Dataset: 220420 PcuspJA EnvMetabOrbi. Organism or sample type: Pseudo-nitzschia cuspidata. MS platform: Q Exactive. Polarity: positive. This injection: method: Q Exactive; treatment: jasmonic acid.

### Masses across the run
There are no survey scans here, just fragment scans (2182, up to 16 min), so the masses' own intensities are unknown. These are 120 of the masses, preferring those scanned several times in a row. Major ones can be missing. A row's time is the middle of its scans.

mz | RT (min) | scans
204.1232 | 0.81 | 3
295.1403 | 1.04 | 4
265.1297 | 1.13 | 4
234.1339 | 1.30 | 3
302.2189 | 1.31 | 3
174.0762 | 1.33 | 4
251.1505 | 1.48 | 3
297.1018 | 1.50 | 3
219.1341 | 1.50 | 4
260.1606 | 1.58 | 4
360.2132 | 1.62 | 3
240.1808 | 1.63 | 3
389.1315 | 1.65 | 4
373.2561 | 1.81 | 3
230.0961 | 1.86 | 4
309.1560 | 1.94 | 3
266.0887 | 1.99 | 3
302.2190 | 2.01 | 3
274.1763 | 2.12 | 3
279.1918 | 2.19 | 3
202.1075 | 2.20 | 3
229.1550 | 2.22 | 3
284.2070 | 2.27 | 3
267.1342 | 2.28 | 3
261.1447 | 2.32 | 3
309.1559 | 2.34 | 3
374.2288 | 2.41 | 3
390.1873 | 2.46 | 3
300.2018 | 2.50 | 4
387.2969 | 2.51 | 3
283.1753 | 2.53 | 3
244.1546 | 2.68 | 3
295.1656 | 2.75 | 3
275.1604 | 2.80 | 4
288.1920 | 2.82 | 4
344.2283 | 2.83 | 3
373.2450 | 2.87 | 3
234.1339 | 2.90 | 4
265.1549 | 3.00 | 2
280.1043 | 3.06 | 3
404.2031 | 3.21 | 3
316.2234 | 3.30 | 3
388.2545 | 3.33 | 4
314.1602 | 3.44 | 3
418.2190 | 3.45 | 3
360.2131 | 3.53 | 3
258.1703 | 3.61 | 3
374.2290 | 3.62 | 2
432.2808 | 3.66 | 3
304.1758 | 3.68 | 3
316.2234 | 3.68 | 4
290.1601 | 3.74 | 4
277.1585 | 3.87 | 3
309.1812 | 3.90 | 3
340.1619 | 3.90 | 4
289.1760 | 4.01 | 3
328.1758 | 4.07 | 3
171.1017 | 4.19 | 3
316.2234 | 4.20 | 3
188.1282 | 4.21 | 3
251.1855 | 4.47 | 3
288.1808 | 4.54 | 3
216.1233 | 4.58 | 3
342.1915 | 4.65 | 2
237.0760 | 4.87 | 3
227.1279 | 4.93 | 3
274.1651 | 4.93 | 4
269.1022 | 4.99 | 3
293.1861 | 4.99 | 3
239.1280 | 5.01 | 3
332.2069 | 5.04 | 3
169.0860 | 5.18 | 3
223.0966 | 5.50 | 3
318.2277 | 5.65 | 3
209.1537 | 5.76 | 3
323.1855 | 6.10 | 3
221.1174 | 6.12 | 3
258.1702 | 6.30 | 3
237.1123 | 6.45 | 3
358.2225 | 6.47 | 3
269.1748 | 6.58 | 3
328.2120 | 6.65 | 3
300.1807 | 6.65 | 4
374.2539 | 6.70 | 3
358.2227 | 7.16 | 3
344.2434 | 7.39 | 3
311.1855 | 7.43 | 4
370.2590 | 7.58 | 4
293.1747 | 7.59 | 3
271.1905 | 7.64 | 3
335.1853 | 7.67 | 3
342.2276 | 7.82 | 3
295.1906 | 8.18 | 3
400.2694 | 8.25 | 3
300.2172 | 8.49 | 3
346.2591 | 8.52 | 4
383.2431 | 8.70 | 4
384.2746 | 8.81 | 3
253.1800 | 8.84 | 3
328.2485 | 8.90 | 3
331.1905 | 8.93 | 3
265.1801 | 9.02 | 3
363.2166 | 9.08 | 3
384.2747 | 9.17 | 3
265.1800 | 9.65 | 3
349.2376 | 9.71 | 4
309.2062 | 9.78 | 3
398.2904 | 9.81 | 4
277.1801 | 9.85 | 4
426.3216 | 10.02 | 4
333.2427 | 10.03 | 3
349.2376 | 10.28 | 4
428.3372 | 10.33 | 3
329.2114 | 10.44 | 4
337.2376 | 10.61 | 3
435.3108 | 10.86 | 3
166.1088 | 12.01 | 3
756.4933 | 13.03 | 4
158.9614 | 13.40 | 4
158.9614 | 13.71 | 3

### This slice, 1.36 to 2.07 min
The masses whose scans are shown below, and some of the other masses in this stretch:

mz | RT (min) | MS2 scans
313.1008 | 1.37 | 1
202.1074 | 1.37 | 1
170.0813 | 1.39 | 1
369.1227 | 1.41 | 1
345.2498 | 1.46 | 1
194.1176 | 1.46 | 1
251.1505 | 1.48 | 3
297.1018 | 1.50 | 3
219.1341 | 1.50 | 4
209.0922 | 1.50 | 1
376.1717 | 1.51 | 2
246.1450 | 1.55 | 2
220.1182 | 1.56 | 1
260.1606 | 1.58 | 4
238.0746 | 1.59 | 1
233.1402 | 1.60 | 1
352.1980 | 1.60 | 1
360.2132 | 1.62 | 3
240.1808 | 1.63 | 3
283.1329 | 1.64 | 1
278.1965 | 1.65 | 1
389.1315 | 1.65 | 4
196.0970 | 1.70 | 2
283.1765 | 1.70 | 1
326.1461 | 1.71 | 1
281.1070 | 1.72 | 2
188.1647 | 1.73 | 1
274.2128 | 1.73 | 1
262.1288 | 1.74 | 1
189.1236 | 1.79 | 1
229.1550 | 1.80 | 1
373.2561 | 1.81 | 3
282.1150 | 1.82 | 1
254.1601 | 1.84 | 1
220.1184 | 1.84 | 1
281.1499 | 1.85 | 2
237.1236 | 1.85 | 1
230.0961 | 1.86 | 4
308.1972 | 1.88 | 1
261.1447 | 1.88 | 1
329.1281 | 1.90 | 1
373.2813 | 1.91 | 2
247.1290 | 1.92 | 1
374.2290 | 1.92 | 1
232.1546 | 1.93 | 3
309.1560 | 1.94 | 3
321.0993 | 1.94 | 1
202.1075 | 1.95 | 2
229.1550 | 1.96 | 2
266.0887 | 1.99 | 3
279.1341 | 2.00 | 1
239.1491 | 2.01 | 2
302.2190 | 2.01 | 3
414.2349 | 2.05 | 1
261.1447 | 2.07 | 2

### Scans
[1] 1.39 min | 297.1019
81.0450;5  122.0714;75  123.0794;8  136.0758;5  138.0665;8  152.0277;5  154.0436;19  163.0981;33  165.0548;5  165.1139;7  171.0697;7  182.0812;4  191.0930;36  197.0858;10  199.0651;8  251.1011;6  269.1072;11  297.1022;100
Best ion formula, uncertain: C12H17N4O3S+. A better scan would help confirm this. (p = 0.75).
Assigned peaks:
- 81.0450 = C4H5N2+
- 122.0714 = C6H8N3+
- 136.0758 = C8H10NO+
- 138.0665 = C6H8N3O+
- 152.0277 = C6H6N3S+
- 154.0436 = C6H8N3S+
- 163.0981 = C8H11N4+
- 165.0548 = C9H9O3+
- 165.1139 = C8H13N4+
- 171.0697 = C6H11N4S+
- 182.0812 = C9H12NO3+
- 191.0930 = C9H11N4O+
- 197.0858 = C8H13N4S+
- 199.0651 = C7H11N4OS+
- 269.1072 = C11H17N4O2S+
- 297.1022 = C12H17N4O3S+ precursor

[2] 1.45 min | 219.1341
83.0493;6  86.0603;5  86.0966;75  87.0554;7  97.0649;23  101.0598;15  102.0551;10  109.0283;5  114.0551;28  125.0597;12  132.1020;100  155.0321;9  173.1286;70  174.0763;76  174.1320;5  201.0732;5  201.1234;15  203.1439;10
Ion C9H19N2O4+, likely [M+H]+ of C9H18N2O4; structure open. A better scan would help confirm this. (p = 0.77).
Assigned peaks:
- 83.0493 = C5H7O+
- 86.0603 = C4H8NO+
- 86.0966 = C5H12N+
- 87.0554 = C3H7N2O+
- 97.0649 = C6H9O+
- 101.0598 = C5H9O2+
- 102.0551 = C4H8NO2+
- 109.0283 = C6H5O2+
- 114.0551 = C5H8NO2+
- 125.0597 = C7H9O2+
- 132.1020 = C6H14NO2+
- 173.1286 = C8H17N2O2+
- 174.0763 = C7H12NO4+
- 201.1234 = C9H17N2O3+

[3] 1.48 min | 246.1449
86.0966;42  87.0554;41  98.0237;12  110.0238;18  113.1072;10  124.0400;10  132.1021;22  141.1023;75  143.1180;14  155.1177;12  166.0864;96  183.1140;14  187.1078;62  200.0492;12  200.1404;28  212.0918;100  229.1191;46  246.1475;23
Ion C10H20N3O4+, likely [M+H]+ of C10H19N3O4; structure open. (p = 0.97). Class: Carboxylic acids and derivatives.
Candidates for C10H19N3O4 [M+H]+, with the chance of each:
- Asparaginyl-Isoleucine, CCC(C)C(NC(=O)C(N)CC(N)=O)C(=O)O, p=0.18
- Asn-Leu, CC(C)CC(NC(=O)C(N)CC(N)=O)C(=O)O, p=0.04
- none of these, p=0.78
Assigned peaks:
- 86.0966 = C5H12N+
- 87.0554 = C3H7N2O+
- 98.0237 = C4H4NO2+
- 110.0238 = C5H4NO2+
- 113.1072 = C6H13N2+
- 124.0400 = C6H6NO2+
- 132.1021 = C6H14NO2+
- 141.1023 = C7H13N2O+
- 143.1180 = C7H15N2O+
- 155.1177 = C8H15N2O+
- 166.0864 = C9H12NO2+
- 187.1078 = C8H15N2O3+
- 200.1404 = C9H18N3O2+
- 229.1191 = C10H17N2O4+
- 246.1475 = C10H20N3O4+ precursor

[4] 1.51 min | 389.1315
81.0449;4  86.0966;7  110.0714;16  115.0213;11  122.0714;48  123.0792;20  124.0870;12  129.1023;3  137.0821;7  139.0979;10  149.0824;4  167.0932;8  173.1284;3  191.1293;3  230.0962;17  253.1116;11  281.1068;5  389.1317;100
Small ions: 173.1284 C8H17N2O2+, 167.0932 C7H11N4O+, 149.0824 C7H9N4+, 139.0979 C6H11N4+, 137.0821 C6H9N4+, 129.1023 C6H13N2O+, 124.0870 C6H10N3+, 122.0714 C6H8N3+, 110.0714 C5H8N3+, 86.0966 C5H12N+, 81.0449 C4H5N2+. Possible markers: 110.0714 (histidine immonium). Ranked ion formulas (unconfirmed): C15H25N4O4S2+ 0.25.

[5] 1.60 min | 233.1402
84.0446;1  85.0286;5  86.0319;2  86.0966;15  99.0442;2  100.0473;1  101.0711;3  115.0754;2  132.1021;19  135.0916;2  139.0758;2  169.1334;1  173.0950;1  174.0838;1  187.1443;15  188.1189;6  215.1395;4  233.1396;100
Mass differences fit CH3NO to 188.1189. Small ions: 169.1334 C9H17N2O+, 135.0916 C8H11N2+, 115.0754 C6H11O2+, 101.0711 C4H9N2O+, 99.0442 C5H7O2+, 86.0966 C5H12N+, 85.0286 C4H5O2+, 84.0446 C4H6NO+. Possible markers: 86.0966 (leucine or isoleucine immonium).

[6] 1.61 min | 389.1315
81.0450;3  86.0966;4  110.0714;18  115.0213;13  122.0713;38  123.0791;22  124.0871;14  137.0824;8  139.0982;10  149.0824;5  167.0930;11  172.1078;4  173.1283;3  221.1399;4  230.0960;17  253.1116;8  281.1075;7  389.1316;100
Small ions: 173.1283 C8H17N2O2+, 172.1078 C7H14N3O2+, 167.0930 C7H11N4O+, 149.0824 C7H9N4+, 139.0982 C6H11N4+, 137.0824 C6H9N4+, 124.0871 C6H10N3+, 122.0713 C6H8N3+, 110.0714 C5H8N3+, 86.0966 C5H12N+, 81.0450 C4H5N2+. Possible markers: 110.0714 (histidine immonium). Ranked ion formulas (unconfirmed): C15H25N4O4S2+ 0.25.

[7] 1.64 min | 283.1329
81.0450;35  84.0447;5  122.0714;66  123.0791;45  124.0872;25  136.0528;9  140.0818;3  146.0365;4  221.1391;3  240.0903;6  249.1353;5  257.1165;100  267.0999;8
Small ions: 124.0872 C6H10N3+, 122.0714 C6H8N3+, 81.0450 C4H5N2+.

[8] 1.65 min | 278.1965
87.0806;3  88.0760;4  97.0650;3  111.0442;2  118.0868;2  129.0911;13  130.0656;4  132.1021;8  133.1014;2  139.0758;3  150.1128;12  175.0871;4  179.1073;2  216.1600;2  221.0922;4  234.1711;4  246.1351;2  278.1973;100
Best ion formula, uncertain: C13H28NO5+. (p = 0.57).
Assigned peaks:
- 87.0806 = C5H11O+
- 88.0760 = C4H10NO+
- 97.0650 = C6H9O+
- 111.0442 = C6H7O2+
- 118.0868 = C5H12NO2+
- 129.0911 = C7H13O2+
- 130.0656 = C9H8N+
- 132.1021 = C6H14NO2+
- 139.0758 = C8H11O2+
- 150.1128 = C6H16NO3+
- 179.1073 = C11H15O2+
- 216.1600 = C11H22NO3+
- 234.1711 = C11H24NO4+
- 278.1973 = C13H28NO5+ precursor

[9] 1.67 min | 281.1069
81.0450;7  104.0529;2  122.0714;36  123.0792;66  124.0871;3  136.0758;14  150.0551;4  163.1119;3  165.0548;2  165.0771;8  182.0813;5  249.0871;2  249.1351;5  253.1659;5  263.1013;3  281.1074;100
Ion C12H17N4O2S+, likely [M+H]+ of C12H16N4O2S; structure open. (p = 0.83).
Candidates, with the chance of each:
- Cc1ncc(Cn2c(C)c(CCO)sc2=O)c(N)n1 as [M+H]+, p=0.43
- Cc1ncc(C[n+]2csc(C(O)CO)c2C)c(N)n1 as [M]+, p=0.04
- none of these, p=0.53
Assigned peaks:
- 81.0450 = C4H5N2+
- 122.0714 = C6H8N3+
- 124.0871 = C6H10N3+
- 136.0758 = C8H10NO+
- 150.0551 = C8H8NO2+
- 165.0771 = C7H9N4O+
- 249.1351 = C12H17N4O2+
- 281.1074 = C12H17N4O2S+ precursor

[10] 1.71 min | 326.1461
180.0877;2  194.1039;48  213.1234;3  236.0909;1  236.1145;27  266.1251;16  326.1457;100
Mass differences fit C2H4O2 to 266.1251, C5H8O4 to 194.1039.

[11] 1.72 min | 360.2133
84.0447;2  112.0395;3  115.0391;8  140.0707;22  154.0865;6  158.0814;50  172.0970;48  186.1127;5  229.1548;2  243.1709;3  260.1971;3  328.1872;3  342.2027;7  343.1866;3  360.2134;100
Ion formula C16H30N3O6+; adduct and structure open. (p = 1.00). Class: Carboxylic acids and derivatives.
Assigned peaks:
- 112.0395 = C5H6NO2+
- 115.0391 = C5H7O3+
- 140.0707 = C7H10NO2+
- 154.0865 = C8H12NO2+
- 158.0814 = C7H12NO3+
- 172.0970 = C8H14NO3+
- 186.1127 = C9H16NO3+
- 229.1548 = C11H21N2O3+
- 243.1709 = C12H23N2O3+
- 260.1971 = C12H26N3O3+
- 328.1872 = C15H26N3O5+
- 342.2027 = C16H28N3O5+
- 343.1866 = C16H27N2O6+
- 360.2134 = C16H30N3O6+ precursor

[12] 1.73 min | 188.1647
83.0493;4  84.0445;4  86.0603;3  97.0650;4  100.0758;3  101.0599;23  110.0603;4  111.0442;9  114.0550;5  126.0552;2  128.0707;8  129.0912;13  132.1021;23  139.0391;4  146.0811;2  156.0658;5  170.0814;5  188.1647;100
Ion C10H22NO2+, likely [M+H]+ of C10H21NO2; structure open. (p = 0.89).
Assigned peaks:
- 83.0493 = C5H7O+
- 84.0445 = C4H6NO+
- 86.0603 = C4H8NO+
- 97.0650 = C6H9O+
- 100.0758 = C5H10NO+
- 101.0599 = C5H9O2+
- 129.0912 = C7H13O2+
- 132.1021 = C6H14NO2+
- 188.1647 = C10H22NO2+ precursor

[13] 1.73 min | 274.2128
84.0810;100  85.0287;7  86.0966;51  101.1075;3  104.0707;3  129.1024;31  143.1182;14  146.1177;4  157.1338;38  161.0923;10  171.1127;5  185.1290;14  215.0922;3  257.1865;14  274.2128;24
Ion C13H28N3O3+, likely [M+H]+ of C13H27N3O3; structure open. (p = 0.93). Class: Carboxylic acids and derivatives.
Assigned peaks:
- 84.0810 = C5H10N+
- 85.0287 = C4H5O2+
- 86.0966 = C5H12N+
- 129.1024 = C6H13N2O+
- 143.1182 = C7H15N2O+
- 146.1177 = C7H16NO2+
- 157.1338 = C8H17N2O+
- 161.0923 = C6H13N2O3+
- 171.1127 = C8H15N2O2+
- 185.1290 = C9H17N2O2+
- 257.1865 = C13H25N2O3+
- 274.2128 = C13H28N3O3+ precursor

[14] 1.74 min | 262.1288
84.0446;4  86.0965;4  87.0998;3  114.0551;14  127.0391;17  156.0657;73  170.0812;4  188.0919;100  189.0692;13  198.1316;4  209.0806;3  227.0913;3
Ion C11H20NO6+, likely [M+H]+ of C11H19NO6; structure open. (p = 0.83).
Assigned peaks:
- 114.0551 = C5H8NO2+
- 127.0391 = C6H7O3+
- 156.0657 = C7H10NO3+
- 188.0919 = C8H14NO4+

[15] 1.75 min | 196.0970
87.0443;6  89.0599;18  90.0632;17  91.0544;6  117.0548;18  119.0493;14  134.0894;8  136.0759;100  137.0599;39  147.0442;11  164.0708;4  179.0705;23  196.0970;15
C10H13NO3, [M+H]+: Tyrosine methyl ester or an isomer (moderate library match). COC(=O)C(N)Cc1ccc(O)cc1. Belongs to Organic acids and derivatives / Carboxylic acids and derivatives.
Assigned peaks:
- 91.0544 = C7H7+
- 119.0493 = C8H7O+
- 136.0759 = C8H10NO+
- 137.0599 = C8H9O2+
- 147.0442 = C9H7O2+
- 179.0705 = C10H11O3+
- 196.0970 = C10H14NO3+ precursor

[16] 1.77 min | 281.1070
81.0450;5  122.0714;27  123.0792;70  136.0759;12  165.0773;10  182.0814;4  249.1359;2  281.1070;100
Best ion formula, uncertain: C12H17N4O2S+. (p = 0.81).
Assigned peaks:
- 81.0450 = C4H5N2+
- 122.0714 = C6H8N3+
- 136.0759 = C8H10NO+
- 165.0773 = C7H9N4O+
- 281.1070 = C12H17N4O2S+ precursor

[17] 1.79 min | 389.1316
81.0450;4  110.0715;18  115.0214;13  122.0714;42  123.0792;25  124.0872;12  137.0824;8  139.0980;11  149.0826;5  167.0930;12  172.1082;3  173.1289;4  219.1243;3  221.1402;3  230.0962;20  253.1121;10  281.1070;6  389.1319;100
Small ions: 173.1289 C8H17N2O2+, 172.1082 C7H14N3O2+, 167.0930 C7H11N4O+, 149.0826 C7H9N4+, 139.0980 C6H11N4+, 137.0824 C6H9N4+, 124.0872 C6H10N3+, 122.0714 C6H8N3+, 110.0715 C5H8N3+, 81.0450 C4H5N2+. Possible markers: 110.0715 (histidine immonium). Ranked ion formulas (unconfirmed): C15H25N4O4S2+ 0.35.

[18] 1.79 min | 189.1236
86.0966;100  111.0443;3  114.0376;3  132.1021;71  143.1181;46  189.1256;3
Ion C8H17N2O3+, likely [M+H]+ of C8H16N2O3; structure open. (p = 0.97). Class: Carboxylic acids and derivatives.
Candidates for C8H16N2O3 [M+H]+, with the chance of each:
- Gly-Ile, CCC(C)C(NC(=O)CN)C(=O)O, p=0.16
- Gly-Leu, CC(C)CC(NC(=O)CN)C(=O)O, p=0.12
- none of these, p=0.72
Assigned peaks:
- 86.0966 = C5H12N+
- 132.1021 = C6H14NO2+
- 143.1181 = C7H15N2O+
- 189.1256 = C8H17N2O3+ precursor

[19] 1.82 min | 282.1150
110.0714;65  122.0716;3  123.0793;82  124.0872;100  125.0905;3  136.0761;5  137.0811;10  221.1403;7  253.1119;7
Small ions: 137.0811 C5H13O4+.

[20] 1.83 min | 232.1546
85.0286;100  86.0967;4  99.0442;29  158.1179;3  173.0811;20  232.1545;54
acylcarnitine; CAR 4:0; C11H21NO4; [M+H]+.
Assigned peaks:
- 85.0286 = C4H5O2+
- 99.0442 = C5H7O2+
- 173.0811 = C8H13O4+
- 232.1545 = C11H22NO4+ precursor

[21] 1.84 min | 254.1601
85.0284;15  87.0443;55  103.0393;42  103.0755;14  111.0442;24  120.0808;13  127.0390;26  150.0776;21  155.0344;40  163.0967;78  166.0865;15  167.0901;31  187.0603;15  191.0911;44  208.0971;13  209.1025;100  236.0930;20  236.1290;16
Best ion formula, uncertain: C10H24NO6+. (p = 0.58).
Assigned peaks:
- 85.0284 = C4H5O2+
- 87.0443 = C4H7O2+
- 103.0393 = C4H7O3+
- 103.0755 = C5H11O2+
- 111.0442 = C6H7O2+
- 120.0808 = C8H10N+
- 127.0390 = C6H7O3+
- 163.0967 = C7H15O4+
- 166.0865 = C9H12NO2+
- 191.0911 = C8H15O5+
- 209.1025 = C8H17O6+

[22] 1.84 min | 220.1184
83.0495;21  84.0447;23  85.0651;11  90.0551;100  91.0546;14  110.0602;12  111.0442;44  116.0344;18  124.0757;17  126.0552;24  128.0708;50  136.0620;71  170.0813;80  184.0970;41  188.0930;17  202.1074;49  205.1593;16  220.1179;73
[M+H]+ of C9H17NO5, probably pantothenic acid, CC(C)(CO)C(O)C(=O)NCCC(=O)O. (p = 0.78).
Candidates for C9H17NO5 [M+H]+, with the chance of each:
- pantothenic acid, CC(C)(CO)C(O)C(=O)NCCC(=O)O, p=0.78
- 2-[(2,4-dihydroxy-3,3-dimethylbutanoyl)amino]propanoic acid, CC(NC(=O)C(O)C(C)(C)CO)C(=O)O, p=0.04
- none of these, p=0.18
Assigned peaks:
- 83.0495 = C5H7O+
- 84.0447 = C4H6NO+
- 85.0651 = C5H9O+
- 90.0551 = C3H8NO2+
- 91.0546 = C7H7+
- 110.0602 = C6H8NO+
- 111.0442 = C6H7O2+
- 116.0344 = C4H6NO3+ from *C(=O)NCCC(=O)O
- 124.0757 = C7H10NO+
- 126.0552 = C6H8NO2+
- 128.0708 = C6H10NO2+
- 170.0813 = C8H12NO3+
- 184.0970 = C9H14NO3+
- 202.1074 = C9H16NO4+
- 220.1179 = C9H18NO5+ precursor

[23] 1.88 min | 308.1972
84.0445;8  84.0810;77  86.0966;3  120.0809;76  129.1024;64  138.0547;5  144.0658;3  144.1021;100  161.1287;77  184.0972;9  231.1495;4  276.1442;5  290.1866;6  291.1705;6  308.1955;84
Ion C16H26N3O3+, likely [M+H]+ of C16H25N3O3; structure open. (p = 0.96). Class: Carboxylic acids and derivatives.
Candidates for C16H25N3O3 [M+H]+, with the chance of each:
- COC(=O)C(CCCCN)NC(=O)C(N)Cc1ccccc1 (in silico), p=0.16
- none of these, p=0.84
Assigned peaks:
- 84.0445 = C4H6NO+
- 84.0810 = C5H10N+
- 120.0809 = C8H10N+
- 129.1024 = C6H13N2O+
- 138.0547 = C7H8NO2+
- 144.1021 = C7H14NO2+
- 161.1287 = C7H17N2O2+
- 184.0972 = C9H14NO3+
- 231.1495 = C14H19N2O+
- 290.1866 = C16H24N3O2+
- 291.1705 = C16H23N2O3+
- 308.1955 = C16H26N3O3+ precursor

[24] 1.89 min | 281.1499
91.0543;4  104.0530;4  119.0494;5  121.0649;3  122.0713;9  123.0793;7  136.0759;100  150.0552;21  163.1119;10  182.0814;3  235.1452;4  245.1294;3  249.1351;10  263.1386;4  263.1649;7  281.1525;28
[M+H]+ of C14H20N2O4. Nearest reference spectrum Tyrosyl-Valine, CC(C)C(NC(=O)C(N)Cc1ccc(O)cc1)C(=O)O; the fit is partial, so an isomer is as likely. Compound class: Organic acids and derivatives > Carboxylic acids and derivatives.
Assigned peaks:
- 91.0543 = C7H7+
- 119.0494 = C8H7O+
- 121.0649 = C8H9O+
- 136.0759 = C8H10NO+
- 235.1452 = C13H19N2O2+
- 263.1386 = C14H19N2O3+
- 281.1525 = C14H21N2O4+ precursor

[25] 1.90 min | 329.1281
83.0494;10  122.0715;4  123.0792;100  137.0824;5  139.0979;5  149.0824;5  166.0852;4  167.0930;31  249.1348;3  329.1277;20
Small ions: 167.0930 C7H11N4O+, 137.0824 C6H9N4+, 83.0494 C5H7O+. Ranked ion formulas (unconfirmed): C13H21N4O4S+ 0.48.

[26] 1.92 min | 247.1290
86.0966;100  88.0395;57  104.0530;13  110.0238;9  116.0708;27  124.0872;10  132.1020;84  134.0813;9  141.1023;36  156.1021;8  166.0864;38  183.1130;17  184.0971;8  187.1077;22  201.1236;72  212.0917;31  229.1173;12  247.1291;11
Ion C10H19N2O5+, likely [M+H]+ of C10H18N2O5; structure open. (p = 0.96). Class: Carboxylic acids and derivatives.
Assigned peaks:
- 86.0966 = C5H12N+
- 88.0395 = C3H6NO2+
- 110.0238 = C5H4NO2+
- 116.0708 = C5H10NO2+
- 132.1020 = C6H14NO2+
- 134.0813 = C5H12NO3+
- 141.1023 = C7H13N2O+
- 156.1021 = C8H14NO2+
- 166.0864 = C9H12NO2+
- 183.1130 = C9H15N2O2+
- 184.0971 = C9H14NO3+
- 187.1077 = C8H15N2O3+
- 201.1236 = C9H17N2O3+
- 212.0917 = C10H14NO4+
- 247.1291 = C10H19N2O5+ precursor

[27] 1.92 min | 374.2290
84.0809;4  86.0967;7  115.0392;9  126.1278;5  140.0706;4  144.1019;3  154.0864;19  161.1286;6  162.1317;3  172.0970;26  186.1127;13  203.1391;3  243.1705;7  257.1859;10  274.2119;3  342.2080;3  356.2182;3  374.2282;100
Ion C17H32N3O6+, likely [M+H]+ of C17H31N3O6; structure open. (p = 0.98). Class: Carboxylic acids and derivatives.
Assigned peaks:
- 84.0809 = C5H10N+
- 86.0967 = C5H12N+
- 115.0392 = C5H7O3+
- 126.1278 = C8H16N+
- 140.0706 = C7H10NO2+
- 144.1019 = C7H14NO2+
- 154.0864 = C8H12NO2+
- 161.1286 = C7H17N2O2+
- 172.0970 = C8H14NO3+
- 186.1127 = C9H16NO3+
- 203.1391 = C9H19N2O3+
- 243.1705 = C12H23N2O3+
- 257.1859 = C13H25N2O3+
- 274.2119 = C13H28N3O3+
- 356.2182 = C17H30N3O5+
- 374.2282 = C17H32N3O6+ precursor

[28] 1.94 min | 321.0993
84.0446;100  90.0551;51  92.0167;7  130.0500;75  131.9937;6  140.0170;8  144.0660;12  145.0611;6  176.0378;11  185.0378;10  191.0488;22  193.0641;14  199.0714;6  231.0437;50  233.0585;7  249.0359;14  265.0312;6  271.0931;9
Small ions: 130.0500 C5H8NO3+, 90.0551 C3H8NO2+, 84.0446 C4H6NO+. Possible markers: 84.0446 (glutamate or glutamine fragment).

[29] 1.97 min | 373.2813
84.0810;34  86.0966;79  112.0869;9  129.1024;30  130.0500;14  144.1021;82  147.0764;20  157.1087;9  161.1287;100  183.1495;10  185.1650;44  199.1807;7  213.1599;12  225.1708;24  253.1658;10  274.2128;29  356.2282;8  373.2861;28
Ion C18H37N4O4+, likely [M+H]+ of C18H36N4O4; structure open. (p = 0.97). Class: Polypeptides.
Assigned peaks:
- 84.0810 = C5H10N+
- 86.0966 = C5H12N+
- 112.0869 = C5H10N3+
- 129.1024 = C6H13N2O+
- 130.0500 = C5H8NO3+
- 144.1021 = C7H14NO2+
- 147.0764 = C5H11N2O3+
- 157.1087 = C6H13N4O+
- 161.1287 = C7H17N2O2+
- 183.1495 = C10H19N2O+
- 185.1650 = C10H21N2O+
- 199.1807 = C11H23N2O+
- 213.1599 = C11H21N2O2+
- 225.1708 = C11H21N4O+
- 274.2128 = C13H28N3O3+

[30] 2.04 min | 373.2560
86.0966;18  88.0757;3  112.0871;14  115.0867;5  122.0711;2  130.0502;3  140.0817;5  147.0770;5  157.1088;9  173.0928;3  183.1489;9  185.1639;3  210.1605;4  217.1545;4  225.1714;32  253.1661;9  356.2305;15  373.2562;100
Ion C16H33N6O4+, likely [M+H]+ of C16H32N6O4; structure open. (p = 0.98).
Assigned peaks:
- 86.0966 = C5H12N+
- 88.0757 = C4H10NO+
- 112.0871 = C5H10N3+
- 115.0867 = C5H11N2O+
- 122.0711 = C6H8N3+
- 130.0502 = C5H8NO3+
- 140.0817 = C6H10N3O+
- 147.0770 = C5H11N2O3+
- 157.1088 = C6H13N4O+
- 173.0928 = C7H13N2O3+
- 183.1489 = C10H19N2O+
- 210.1605 = C11H20N3O+
- 217.1545 = C10H21N2O3+
- 225.1714 = C11H21N4O+
- 253.1661 = C12H21N4O2+
- 356.2305 = C16H30N5O4+
- 373.2562 = C16H33N6O4+ precursor

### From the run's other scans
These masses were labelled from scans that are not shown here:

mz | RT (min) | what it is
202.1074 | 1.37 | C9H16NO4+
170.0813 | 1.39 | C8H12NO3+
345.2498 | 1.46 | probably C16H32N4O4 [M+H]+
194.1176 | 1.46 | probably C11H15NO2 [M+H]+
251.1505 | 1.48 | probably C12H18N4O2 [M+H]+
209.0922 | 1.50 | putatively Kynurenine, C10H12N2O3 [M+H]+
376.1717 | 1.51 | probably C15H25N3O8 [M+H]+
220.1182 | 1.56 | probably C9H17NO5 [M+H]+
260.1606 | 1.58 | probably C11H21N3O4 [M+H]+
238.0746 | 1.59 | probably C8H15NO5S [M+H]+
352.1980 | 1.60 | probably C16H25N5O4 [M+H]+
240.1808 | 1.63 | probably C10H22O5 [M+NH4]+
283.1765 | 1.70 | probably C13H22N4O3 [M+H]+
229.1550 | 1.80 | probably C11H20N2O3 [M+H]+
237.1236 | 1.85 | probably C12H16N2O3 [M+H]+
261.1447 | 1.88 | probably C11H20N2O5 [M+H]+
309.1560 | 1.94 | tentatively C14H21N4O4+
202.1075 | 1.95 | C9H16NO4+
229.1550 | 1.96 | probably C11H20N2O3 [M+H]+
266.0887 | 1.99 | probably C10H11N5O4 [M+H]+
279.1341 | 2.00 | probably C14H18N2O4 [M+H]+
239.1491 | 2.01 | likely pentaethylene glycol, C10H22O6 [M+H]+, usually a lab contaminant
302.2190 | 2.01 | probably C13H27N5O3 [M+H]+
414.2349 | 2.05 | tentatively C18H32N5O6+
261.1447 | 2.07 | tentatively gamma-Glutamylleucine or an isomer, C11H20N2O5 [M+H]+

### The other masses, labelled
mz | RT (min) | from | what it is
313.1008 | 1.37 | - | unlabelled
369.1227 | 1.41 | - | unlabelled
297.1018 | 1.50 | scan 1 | tentatively C12H17N4O3S+
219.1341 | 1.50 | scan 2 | probably C9H18N2O4 [M+H]+
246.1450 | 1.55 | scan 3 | probably C10H19N3O4 [M+H]+
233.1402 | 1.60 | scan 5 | unlabelled
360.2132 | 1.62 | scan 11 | C16H30N3O6+
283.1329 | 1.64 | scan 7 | unlabelled
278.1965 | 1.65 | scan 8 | tentatively C13H28NO5+
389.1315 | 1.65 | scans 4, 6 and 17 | unlabelled
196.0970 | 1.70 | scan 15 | tentatively Tyrosine methyl ester or an isomer, C10H13NO3 [M+H]+
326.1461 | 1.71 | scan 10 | unlabelled
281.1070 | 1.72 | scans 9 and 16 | probably C12H16N4O2S [M+H]+
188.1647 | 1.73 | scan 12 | probably C10H21NO2 [M+H]+
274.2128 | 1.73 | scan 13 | probably C13H27N3O3 [M+H]+
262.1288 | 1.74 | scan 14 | probably C11H19NO6 [M+H]+
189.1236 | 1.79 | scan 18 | probably C8H16N2O3 [M+H]+
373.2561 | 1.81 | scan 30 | probably C16H32N6O4 [M+H]+
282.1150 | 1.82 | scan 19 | unlabelled
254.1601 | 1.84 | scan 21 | tentatively C10H24NO6+
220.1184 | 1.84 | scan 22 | likely pantothenic acid, C9H17NO5 [M+H]+
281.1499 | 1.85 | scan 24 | tentatively Tyrosyl-Valine or an isomer, C14H20N2O4 [M+H]+
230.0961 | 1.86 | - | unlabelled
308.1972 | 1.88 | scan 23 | probably C16H25N3O3 [M+H]+
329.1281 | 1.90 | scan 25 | unlabelled
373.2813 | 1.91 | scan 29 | probably C18H36N4O4 [M+H]+
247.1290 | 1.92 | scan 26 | probably C10H18N2O5 [M+H]+
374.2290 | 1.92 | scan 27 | probably C17H31N3O6 [M+H]+
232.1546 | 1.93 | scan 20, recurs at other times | CAR 4:0, C11H21NO4 [M+H]+ (perhaps background, or a peak's tail)
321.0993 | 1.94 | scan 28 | unlabelled